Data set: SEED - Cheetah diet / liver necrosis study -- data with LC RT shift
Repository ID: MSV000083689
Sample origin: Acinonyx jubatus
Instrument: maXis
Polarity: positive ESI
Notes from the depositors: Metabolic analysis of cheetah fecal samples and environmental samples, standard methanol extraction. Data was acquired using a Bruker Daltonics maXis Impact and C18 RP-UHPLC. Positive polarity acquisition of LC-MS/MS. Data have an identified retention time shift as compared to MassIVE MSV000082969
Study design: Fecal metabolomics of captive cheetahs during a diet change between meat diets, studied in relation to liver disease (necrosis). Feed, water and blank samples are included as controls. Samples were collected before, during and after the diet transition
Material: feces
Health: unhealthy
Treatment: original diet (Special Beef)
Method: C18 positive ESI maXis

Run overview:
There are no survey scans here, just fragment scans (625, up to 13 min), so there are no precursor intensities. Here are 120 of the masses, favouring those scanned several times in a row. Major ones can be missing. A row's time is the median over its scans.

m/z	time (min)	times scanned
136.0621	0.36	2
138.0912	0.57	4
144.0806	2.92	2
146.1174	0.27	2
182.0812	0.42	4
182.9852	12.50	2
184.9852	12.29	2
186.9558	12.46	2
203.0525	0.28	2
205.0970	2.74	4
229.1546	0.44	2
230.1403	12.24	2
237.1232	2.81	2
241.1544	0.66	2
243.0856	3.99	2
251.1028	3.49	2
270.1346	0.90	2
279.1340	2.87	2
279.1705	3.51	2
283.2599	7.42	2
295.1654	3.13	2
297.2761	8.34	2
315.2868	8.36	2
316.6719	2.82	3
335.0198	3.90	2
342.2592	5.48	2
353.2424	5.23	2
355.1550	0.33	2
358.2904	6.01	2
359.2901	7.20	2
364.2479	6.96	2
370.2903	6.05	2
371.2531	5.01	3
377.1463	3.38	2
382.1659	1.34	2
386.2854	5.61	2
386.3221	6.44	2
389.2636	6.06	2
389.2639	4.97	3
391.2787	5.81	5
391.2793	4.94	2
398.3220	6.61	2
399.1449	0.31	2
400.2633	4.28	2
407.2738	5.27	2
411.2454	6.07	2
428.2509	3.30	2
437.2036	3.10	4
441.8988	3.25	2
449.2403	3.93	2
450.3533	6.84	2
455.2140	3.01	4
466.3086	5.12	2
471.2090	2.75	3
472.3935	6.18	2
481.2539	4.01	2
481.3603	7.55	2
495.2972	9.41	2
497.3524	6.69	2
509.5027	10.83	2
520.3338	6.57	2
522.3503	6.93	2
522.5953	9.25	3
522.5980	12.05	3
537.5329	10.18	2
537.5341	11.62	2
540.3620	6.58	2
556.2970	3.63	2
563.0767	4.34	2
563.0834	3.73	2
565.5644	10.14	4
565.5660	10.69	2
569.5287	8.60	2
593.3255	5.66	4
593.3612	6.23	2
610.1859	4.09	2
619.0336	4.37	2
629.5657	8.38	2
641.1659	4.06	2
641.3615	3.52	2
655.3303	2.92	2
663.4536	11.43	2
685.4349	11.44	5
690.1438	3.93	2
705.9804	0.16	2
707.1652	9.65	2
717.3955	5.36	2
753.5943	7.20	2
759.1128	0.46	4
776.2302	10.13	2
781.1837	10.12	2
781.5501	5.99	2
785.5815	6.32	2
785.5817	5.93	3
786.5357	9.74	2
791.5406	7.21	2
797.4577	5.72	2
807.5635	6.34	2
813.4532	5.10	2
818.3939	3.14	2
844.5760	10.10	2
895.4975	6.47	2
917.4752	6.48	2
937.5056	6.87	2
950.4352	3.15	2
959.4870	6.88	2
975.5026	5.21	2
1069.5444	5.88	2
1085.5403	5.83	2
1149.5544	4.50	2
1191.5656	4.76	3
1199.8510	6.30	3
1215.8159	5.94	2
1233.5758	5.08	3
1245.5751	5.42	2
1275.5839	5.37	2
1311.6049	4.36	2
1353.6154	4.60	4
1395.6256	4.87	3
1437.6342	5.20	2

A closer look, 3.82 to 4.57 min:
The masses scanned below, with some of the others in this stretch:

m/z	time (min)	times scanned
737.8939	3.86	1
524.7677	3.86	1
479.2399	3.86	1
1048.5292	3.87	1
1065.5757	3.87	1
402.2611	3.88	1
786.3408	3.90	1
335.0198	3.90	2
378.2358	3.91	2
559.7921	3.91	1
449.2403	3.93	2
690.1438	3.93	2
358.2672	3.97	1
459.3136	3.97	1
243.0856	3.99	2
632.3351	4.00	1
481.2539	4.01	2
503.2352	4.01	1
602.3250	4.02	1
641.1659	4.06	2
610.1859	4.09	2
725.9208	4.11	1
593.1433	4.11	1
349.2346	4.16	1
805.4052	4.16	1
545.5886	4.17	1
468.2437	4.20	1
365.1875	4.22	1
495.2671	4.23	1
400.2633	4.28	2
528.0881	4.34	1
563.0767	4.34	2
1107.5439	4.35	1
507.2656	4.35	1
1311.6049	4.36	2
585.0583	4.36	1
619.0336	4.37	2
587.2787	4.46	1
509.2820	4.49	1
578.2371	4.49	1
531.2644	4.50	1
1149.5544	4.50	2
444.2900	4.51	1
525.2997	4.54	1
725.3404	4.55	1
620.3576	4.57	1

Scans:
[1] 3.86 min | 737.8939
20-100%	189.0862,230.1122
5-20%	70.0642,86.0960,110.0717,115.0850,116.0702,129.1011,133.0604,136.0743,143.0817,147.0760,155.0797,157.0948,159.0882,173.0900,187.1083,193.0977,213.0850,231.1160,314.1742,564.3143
Low-mass fragments fit 116.0702 C5H10NO2+, 115.0850 C5H11N2O+, 86.0960 C5H12N+, 70.0642 C4H8N+.

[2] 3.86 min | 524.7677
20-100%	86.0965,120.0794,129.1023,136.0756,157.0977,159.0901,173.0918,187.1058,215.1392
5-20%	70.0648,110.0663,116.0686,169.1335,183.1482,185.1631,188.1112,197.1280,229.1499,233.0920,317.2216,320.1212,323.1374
Low-mass fragments fit 116.0686 C5H10NO2+, 86.0965 C5H12N+, 70.0648 C4H8N+. Commonly read as 86.0965 (leucine or isoleucine immonium), 70.0648 (proline immonium), though other structures fit.

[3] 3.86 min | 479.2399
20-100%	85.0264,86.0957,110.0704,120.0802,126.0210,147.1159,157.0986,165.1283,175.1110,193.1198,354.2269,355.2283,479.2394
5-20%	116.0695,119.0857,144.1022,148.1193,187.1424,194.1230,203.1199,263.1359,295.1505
Low-mass fragments fit 116.0695 C5H10NO2+, 86.0957 C5H12N+. Commonly read as 86.0957 (leucine or isoleucine immonium), though other structures fit.

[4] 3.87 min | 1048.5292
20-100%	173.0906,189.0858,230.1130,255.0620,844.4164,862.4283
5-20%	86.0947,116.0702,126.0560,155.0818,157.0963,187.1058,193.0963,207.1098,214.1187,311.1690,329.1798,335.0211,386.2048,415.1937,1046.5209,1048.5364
Low-mass fragments fit 116.0702 C5H10NO2+, 86.0947 C5H12N+.

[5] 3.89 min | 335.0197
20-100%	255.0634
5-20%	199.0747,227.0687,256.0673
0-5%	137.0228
Likely formula C15H10O7S ([M+H]+, ion C15H11O7S+). This scan alone may not settle the call. Confidence 0.91.
Annotated peaks:
m/z 199.0747 C13H11O2+ (loss of C2O5S)
m/z 227.0687 C14H11O3+ (loss of CO4S)
m/z 255.0634 C15H11O4+ (loss of SO3)
Structure candidates for C15H10O7S [M+H]+, most likely first:
Daidzein 4'-sulfate, O=c1c(-c2ccc(OS(=O)(=O)O)cc2)coc2cc(O)ccc12 8%
[3-(4-hydroxyphenyl)-4-oxochromen-7-yl] hydrogen sulfate, O=c1c(-c2ccc(O)cc2)coc2cc(OS(=O)(=O)O)ccc12 4%
not listed 88%

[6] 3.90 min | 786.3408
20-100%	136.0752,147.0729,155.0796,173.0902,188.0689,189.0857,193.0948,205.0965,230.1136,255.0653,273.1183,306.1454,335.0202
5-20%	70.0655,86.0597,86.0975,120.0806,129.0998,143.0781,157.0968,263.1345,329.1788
Low-mass fragments fit 86.0975 C5H12N+, 86.0597 C4H8NO+, 70.0655 C4H8N+. Commonly read as 86.0975 (leucine or isoleucine immonium), 70.0655 (proline immonium), though other structures fit.

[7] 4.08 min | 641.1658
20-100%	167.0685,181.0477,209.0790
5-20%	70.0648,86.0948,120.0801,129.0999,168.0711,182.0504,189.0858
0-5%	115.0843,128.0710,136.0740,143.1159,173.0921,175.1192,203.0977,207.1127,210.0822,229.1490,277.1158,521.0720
Low-mass fragments fit 86.0948 C5H12N+, 70.0648 C4H8N+.

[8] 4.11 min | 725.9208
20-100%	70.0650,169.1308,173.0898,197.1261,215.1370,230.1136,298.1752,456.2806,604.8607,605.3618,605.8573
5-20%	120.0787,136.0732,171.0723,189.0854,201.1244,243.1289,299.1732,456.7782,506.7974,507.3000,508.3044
Low-mass fragments fit 70.0650 C4H8N+. Commonly read as 70.0650 (proline immonium), though other structures fit.

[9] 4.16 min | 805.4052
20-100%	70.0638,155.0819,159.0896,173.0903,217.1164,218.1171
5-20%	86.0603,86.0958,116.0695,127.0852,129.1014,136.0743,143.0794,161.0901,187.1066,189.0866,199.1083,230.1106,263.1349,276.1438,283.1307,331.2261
Low-mass fragments fit 161.0901 C6H13N2O3+, 116.0695 C5H10NO2+, 86.0958 C5H12N+, 86.0603 C4H8NO+, 70.0638 C4H8N+. Commonly read as 70.0638 (proline immonium), though other structures fit.

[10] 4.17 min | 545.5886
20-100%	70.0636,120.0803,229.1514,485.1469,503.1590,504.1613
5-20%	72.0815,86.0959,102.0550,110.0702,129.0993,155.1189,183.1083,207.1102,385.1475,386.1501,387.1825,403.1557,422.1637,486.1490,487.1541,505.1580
Low-mass fragments fit 155.1189 C8H15N2O+, 102.0550 C4H8NO2+, 86.0959 C5H12N+, 72.0815 C4H10N+, 70.0636 C4H8N+. Commonly read as 70.0636 (proline immonium), though other structures fit.

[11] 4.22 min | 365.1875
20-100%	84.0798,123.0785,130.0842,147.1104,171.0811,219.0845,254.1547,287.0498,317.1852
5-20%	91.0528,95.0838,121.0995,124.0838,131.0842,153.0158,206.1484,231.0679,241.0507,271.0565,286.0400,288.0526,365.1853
Ion formula probably C16H33N2O3S2+. This scan alone may not settle the call. Confidence 0.73.
Annotated peaks:
m/z 84.0798 C5H10N+
m/z 91.0528 C7H7+
m/z 95.0838 C7H11+
m/z 121.0995 C9H13+
m/z 123.0785 C8H11O+
m/z 130.0842 C6H12NO2+
m/z 131.0842 C10H11+
m/z 147.1104 C6H15N2O2+
m/z 153.0158 C3H9N2OS2+
m/z 171.0811 C12H11O+
m/z 219.0845 C10H19OS2+ (loss of C6H14N2O2)
m/z 254.1547 C14H24NOS+
m/z 317.1852 C15H29N2O3S+ (loss of CH4S)
Structure candidates for C16H32N2O3S2 [M+H]+, most likely first:
CSCCC(CCCCC(=O)NCCCCC(N)C(=O)O)SC (in silico) 12%
not listed 88%

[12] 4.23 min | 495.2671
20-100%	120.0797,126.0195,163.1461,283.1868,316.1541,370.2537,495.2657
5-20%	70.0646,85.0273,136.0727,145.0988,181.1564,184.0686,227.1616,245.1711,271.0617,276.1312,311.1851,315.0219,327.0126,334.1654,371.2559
Likely formula C22H42N2O8S ([M+H]+, ion C22H43N2O8S+). This scan alone may not settle the call. Confidence 0.74.
Annotated peaks:
m/z 70.0646 C4H8N+
m/z 85.0273 C4H5O2+
m/z 120.0797 C8H10N+
m/z 126.0195 C5H4NO3+
m/z 145.0988 C11H13+
m/z 163.1461 C12H19+
m/z 181.1564 C12H21O+
m/z 227.1616 C13H23O3+
m/z 245.1711 C13H25O4+
m/z 316.1541 C15H26NO4S+ (loss of C7H17NO4)
m/z 334.1654 C15H28NO5S+ (loss of C7H15NO3)
Structure candidates for C22H42N2O8S [M+H]+, most likely first:
C[N+](C)(C)CC(CC(=O)[O-])OC(=O)CCCCCCCCCCCC(=O)NCCS(=O)(=O)O (in silico) 15%
not listed 85%

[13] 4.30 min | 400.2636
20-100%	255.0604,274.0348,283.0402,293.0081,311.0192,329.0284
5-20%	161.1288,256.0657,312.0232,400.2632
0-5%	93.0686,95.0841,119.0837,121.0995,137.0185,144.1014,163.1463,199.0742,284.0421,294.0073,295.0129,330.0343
The ion is C21H38NO6+. This scan alone may not settle the call. Much of the strong signal is not assigned to this ion.

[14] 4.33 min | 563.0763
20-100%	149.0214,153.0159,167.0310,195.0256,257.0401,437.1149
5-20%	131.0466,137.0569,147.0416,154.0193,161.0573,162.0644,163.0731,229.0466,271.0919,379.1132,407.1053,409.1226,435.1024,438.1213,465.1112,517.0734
Losses from the precursor: CH2O2 to 517.0734. Candidate ion formulas, none certain: C24H23N2O10S2+, score 0.12.

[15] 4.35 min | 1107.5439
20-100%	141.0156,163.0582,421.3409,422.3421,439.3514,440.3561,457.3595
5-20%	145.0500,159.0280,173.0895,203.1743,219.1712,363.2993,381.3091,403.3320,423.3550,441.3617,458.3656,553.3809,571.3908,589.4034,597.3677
[M+H]+ of C53H86O24; probably Soyasaponin A2, CC1(C)CC2C3=CCC4C5(C)CCC(OC6OC(C(=O)O)C(O)C(O)C6OC6OC(CO)C(O)C(O)C6O)C(C)(CO)C5CCC4(C)C3(C)CCC2(C)C(OC2OCC(O)C(OC3OC(CO)C(O)C(O)C3O)C2O)C1O or a near isomer. This scan alone may not settle the call. Confidence 0.83.
Annotated peaks:
m/z 145.0500 C6H9O4+
m/z 159.0280 C6H7O5+
m/z 163.0582 C6H11O5+
m/z 219.1712 C15H23O+
m/z 363.2993 C27H39+
m/z 403.3320 C30H43+
m/z 421.3409 C30H45O+
m/z 439.3514 C30H47O2+
Structure candidates for C53H86O24 [M+H]+, most likely first:
Soyasaponin A2, CC1(C)CC2C3=CCC4C5(C)CCC(OC6OC(C(=O)O)C(O)C(O)C6OC6OC(CO)C(O)C(O)C6O)C(C)(CO)C5CCC4(C)C3(C)CCC2(C)C(OC2OCC(O)C(OC3OC(CO)C(O)C(O)C3O)C2O)C1O 14%
CC1(C)CC2C3=CCC4C5(C)CCC(OC6OC(C(=O)O)C(O)C(O)C6OC6OC(CO)C(O)C(O)C6O)C(C)(CO)C5CCC4(C)C3(C)CCC2(C)C(OC2OCC(O)C(O)C2OC2OC(CO)C(O)C(O)C2O)C1O 3%
CC1(C)CC2C3=CCC4C5(C)CCC(OC6OC(C(=O)O)C(O)C(O)C6OC6OC(CO)C(O)C(O)C6OC6OC(CO)C(O)C(O)C6O)C(C)(CO)C5CCC4(C)C3(C)CCC2(C)C(OC2OCC(O)C(O)C2O)C1O 3%
not listed 80%

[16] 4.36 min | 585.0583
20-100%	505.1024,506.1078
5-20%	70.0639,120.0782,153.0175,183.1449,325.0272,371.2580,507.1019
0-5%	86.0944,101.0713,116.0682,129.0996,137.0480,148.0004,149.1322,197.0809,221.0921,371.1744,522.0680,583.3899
Losses from the precursor: SO3 to 505.1024. Low-mass fragments fit 70.0639 C4H8N+.

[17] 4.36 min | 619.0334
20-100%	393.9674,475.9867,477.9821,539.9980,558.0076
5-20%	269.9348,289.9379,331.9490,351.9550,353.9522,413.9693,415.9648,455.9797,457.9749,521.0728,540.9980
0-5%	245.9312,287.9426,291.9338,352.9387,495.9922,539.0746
Likely inorganic or metal-containing ion. Confidence 0.80.

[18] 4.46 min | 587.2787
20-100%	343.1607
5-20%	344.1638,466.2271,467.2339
Likely formula C33H38N4O6 ([M+H]+, ion C33H39N4O6+). Confidence 0.83. Likely class: Tetrapyrroles and derivatives. This scan alone may not settle the call.
Annotated peaks:
m/z 466.2271 C26H32N3O5+ (loss of C7H7NO)
m/z 467.2339 C30H31N2O3+ (loss of C3H8N2O3)
Structure candidates for C33H38N4O6 [M+H]+, most likely first:
C=CC1=C(C)C(Cc2[nH]c(C=C3N=C(CC4NC(=O)C(C)=C4C=C)C(C)=C3CCC(=O)O)c(CCC(=O)O)c2C)NC1=O (in silico) 11%
not listed 89%

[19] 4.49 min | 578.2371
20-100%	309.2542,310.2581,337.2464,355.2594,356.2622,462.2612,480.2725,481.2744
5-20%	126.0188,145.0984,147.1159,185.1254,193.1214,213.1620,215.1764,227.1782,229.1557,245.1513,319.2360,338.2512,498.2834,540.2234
Likely formula C26H43NO9S2 ([M+H]+, ion C26H44NO9S2+). Confidence 0.90.
Annotated peaks:
m/z 126.0188 C5H4NO3+
m/z 147.1159 C11H15+
m/z 193.1214 C12H17O2+
m/z 213.1620 C16H21+
m/z 215.1764 C16H23+
m/z 227.1782 C17H23+
m/z 229.1557 C16H21O+
m/z 245.1513 C16H21O2+
m/z 309.2542 C23H33+
m/z 355.2594 C24H35O2+
m/z 480.2725 C26H42NO5S+ (loss of H2O4S)
m/z 498.2834 C26H44NO6S+ (loss of SO3)
m/z 540.2234 C23H42NO9S2+ (loss of C3H2)
Structure candidates for C26H43NO9S2 [M+H]+, most likely first:
CC(CCC(=O)NCCS(=O)(=O)O)C1CCC2C3CCC4CC(OS(=O)(=O)O)CCC4(C)C3CC(=O)C12C (in silico) 15%
not listed 85%

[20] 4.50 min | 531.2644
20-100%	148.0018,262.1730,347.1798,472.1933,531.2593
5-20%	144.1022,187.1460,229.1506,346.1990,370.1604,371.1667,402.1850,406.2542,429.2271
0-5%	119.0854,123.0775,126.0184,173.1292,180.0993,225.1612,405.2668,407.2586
Likely formula C23H44N2O8S ([M+Na]+, ion C23H44N2NaO8S+). This scan alone may not settle the call. Confidence 0.78.
Annotated peaks:
m/z 119.0854 C9H11+
m/z 126.0184 C5H4NO3+
m/z 144.1022 C7H14NO2+
m/z 229.1506 C9H22N2NaO3+
m/z 370.1604 C16H29NNaO5S+ (loss of C7H15NO3)
m/z 406.2542 C21H37NNaO5+ (loss of C2H7NO3S)
m/z 472.1933 C20H35NNaO8S+ (loss of C3H9N)
Structure candidates for C23H44N2O8S [M+Na]+, most likely first:
C[N+](C)(C)CC(CC(=O)[O-])OC(=O)CCCCCCCCCCCCC(=O)NCCS(=O)(=O)O (in silico) 14%
not listed 86%

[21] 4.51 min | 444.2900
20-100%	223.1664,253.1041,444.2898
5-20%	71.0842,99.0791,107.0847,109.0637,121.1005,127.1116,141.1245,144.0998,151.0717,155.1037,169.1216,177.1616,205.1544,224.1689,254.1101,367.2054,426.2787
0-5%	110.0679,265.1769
Losses from the precursor: H2O to 426.2787. Low-mass fragments fit 71.0842 C5H11+.

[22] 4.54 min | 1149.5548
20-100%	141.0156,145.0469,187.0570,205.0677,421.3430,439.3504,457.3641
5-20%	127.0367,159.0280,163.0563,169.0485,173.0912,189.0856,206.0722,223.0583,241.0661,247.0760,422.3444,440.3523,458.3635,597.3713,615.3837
[M+H]+ of C55H88O25; a weak lead is CC(=O)OC1C(OC2OC(C)C(O)C(O)C2O)C(C)(C)CC2C3=CCC4C5(C)CCC(OC6OC(C(=O)O)C(O)C(OC7OC(CO)C(O)C7O)C6OC6OC(CO)C(O)C(O)C6O)C(C)(C)C5CCC4(C)C3(C)CC(O)C21CO or something close to it. Confidence 0.51.
Annotated peaks:
m/z 127.0367 C6H7O3+
m/z 159.0280 C6H7O5+
m/z 169.0485 C8H9O4+
m/z 205.0677 C8H13O6+
m/z 223.0583 C11H11O5+
m/z 247.0760 C17H11O2+
m/z 421.3430 C30H45O+
m/z 439.3504 C30H47O2+
m/z 457.3641 C30H49O3+

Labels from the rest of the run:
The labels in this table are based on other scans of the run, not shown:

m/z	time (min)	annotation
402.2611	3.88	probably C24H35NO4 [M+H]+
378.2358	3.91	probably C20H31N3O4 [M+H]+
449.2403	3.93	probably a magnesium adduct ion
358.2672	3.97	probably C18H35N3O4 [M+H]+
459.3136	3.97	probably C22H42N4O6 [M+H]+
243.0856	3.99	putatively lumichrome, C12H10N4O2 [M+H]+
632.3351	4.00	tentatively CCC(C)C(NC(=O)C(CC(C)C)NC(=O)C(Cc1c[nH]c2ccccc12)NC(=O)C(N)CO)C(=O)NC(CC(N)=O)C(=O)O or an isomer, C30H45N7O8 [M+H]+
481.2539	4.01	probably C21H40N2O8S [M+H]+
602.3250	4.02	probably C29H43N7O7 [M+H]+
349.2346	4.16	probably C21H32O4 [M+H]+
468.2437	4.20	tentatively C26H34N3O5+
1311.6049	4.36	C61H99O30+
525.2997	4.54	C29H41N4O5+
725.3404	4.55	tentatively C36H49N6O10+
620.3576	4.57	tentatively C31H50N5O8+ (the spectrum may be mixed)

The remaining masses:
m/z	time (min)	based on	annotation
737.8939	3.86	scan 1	not assigned
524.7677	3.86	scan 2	not assigned
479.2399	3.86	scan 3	not assigned
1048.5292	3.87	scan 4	not assigned
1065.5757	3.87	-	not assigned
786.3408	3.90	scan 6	not assigned
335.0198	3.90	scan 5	probably C15H10O7S [M+H]+
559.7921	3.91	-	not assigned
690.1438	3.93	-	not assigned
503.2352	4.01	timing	probably [M+Na]+ of the molecule that gives 481.2539 (C21H40N2O8S)
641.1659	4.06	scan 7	not assigned
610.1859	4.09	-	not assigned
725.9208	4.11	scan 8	not assigned
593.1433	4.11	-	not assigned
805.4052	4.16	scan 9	not assigned
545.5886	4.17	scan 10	not assigned
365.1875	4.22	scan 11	tentatively C16H33N2O3S2+
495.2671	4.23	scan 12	probably C22H42N2O8S [M+H]+
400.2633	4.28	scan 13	probably C21H38NO6+ (the spectrum may be mixed)
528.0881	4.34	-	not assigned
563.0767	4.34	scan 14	not assigned
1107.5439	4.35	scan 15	likely Soyasaponin A2 or an isomer, C53H86O24 [M+H]+
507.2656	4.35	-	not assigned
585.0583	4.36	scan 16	not assigned
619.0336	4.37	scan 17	probably an inorganic or metal-containing ion
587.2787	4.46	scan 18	probably C33H38N4O6 [M+H]+
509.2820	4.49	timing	probably [M+H]+ of the molecule that gives 531.2644 (C23H44N2O8S)
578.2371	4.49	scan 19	probably C26H43NO9S2 [M+H]+
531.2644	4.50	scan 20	probably C23H44N2O8S [M+Na]+
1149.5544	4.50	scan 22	tentatively CC(=O)OC1C(OC2OC(C)C(O)C(O)C2O)C(C)(C)CC2C3=CCC4C5(C)CCC(OC6OC(C(=O)O)C(O)C(OC7OC(CO)C(O)C7O)C6OC6OC(CO)C(O)C(O)C6O)C(C)(C)C5CCC4(C)C3(C)CC(O)C21CO or an isomer, C55H88O25 [M+H]+
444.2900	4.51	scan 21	not assigned

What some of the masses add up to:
- At 4.01 min, 2 masses probably come from one molecule, C21H40N2O8S: 481.2539 [M+H]+ and 503.2352 [M+Na]+.
- At 4.50 min, 2 masses probably come from one molecule, C23H44N2O8S: 531.2644 [M+Na]+ and 509.2820 [M+H]+.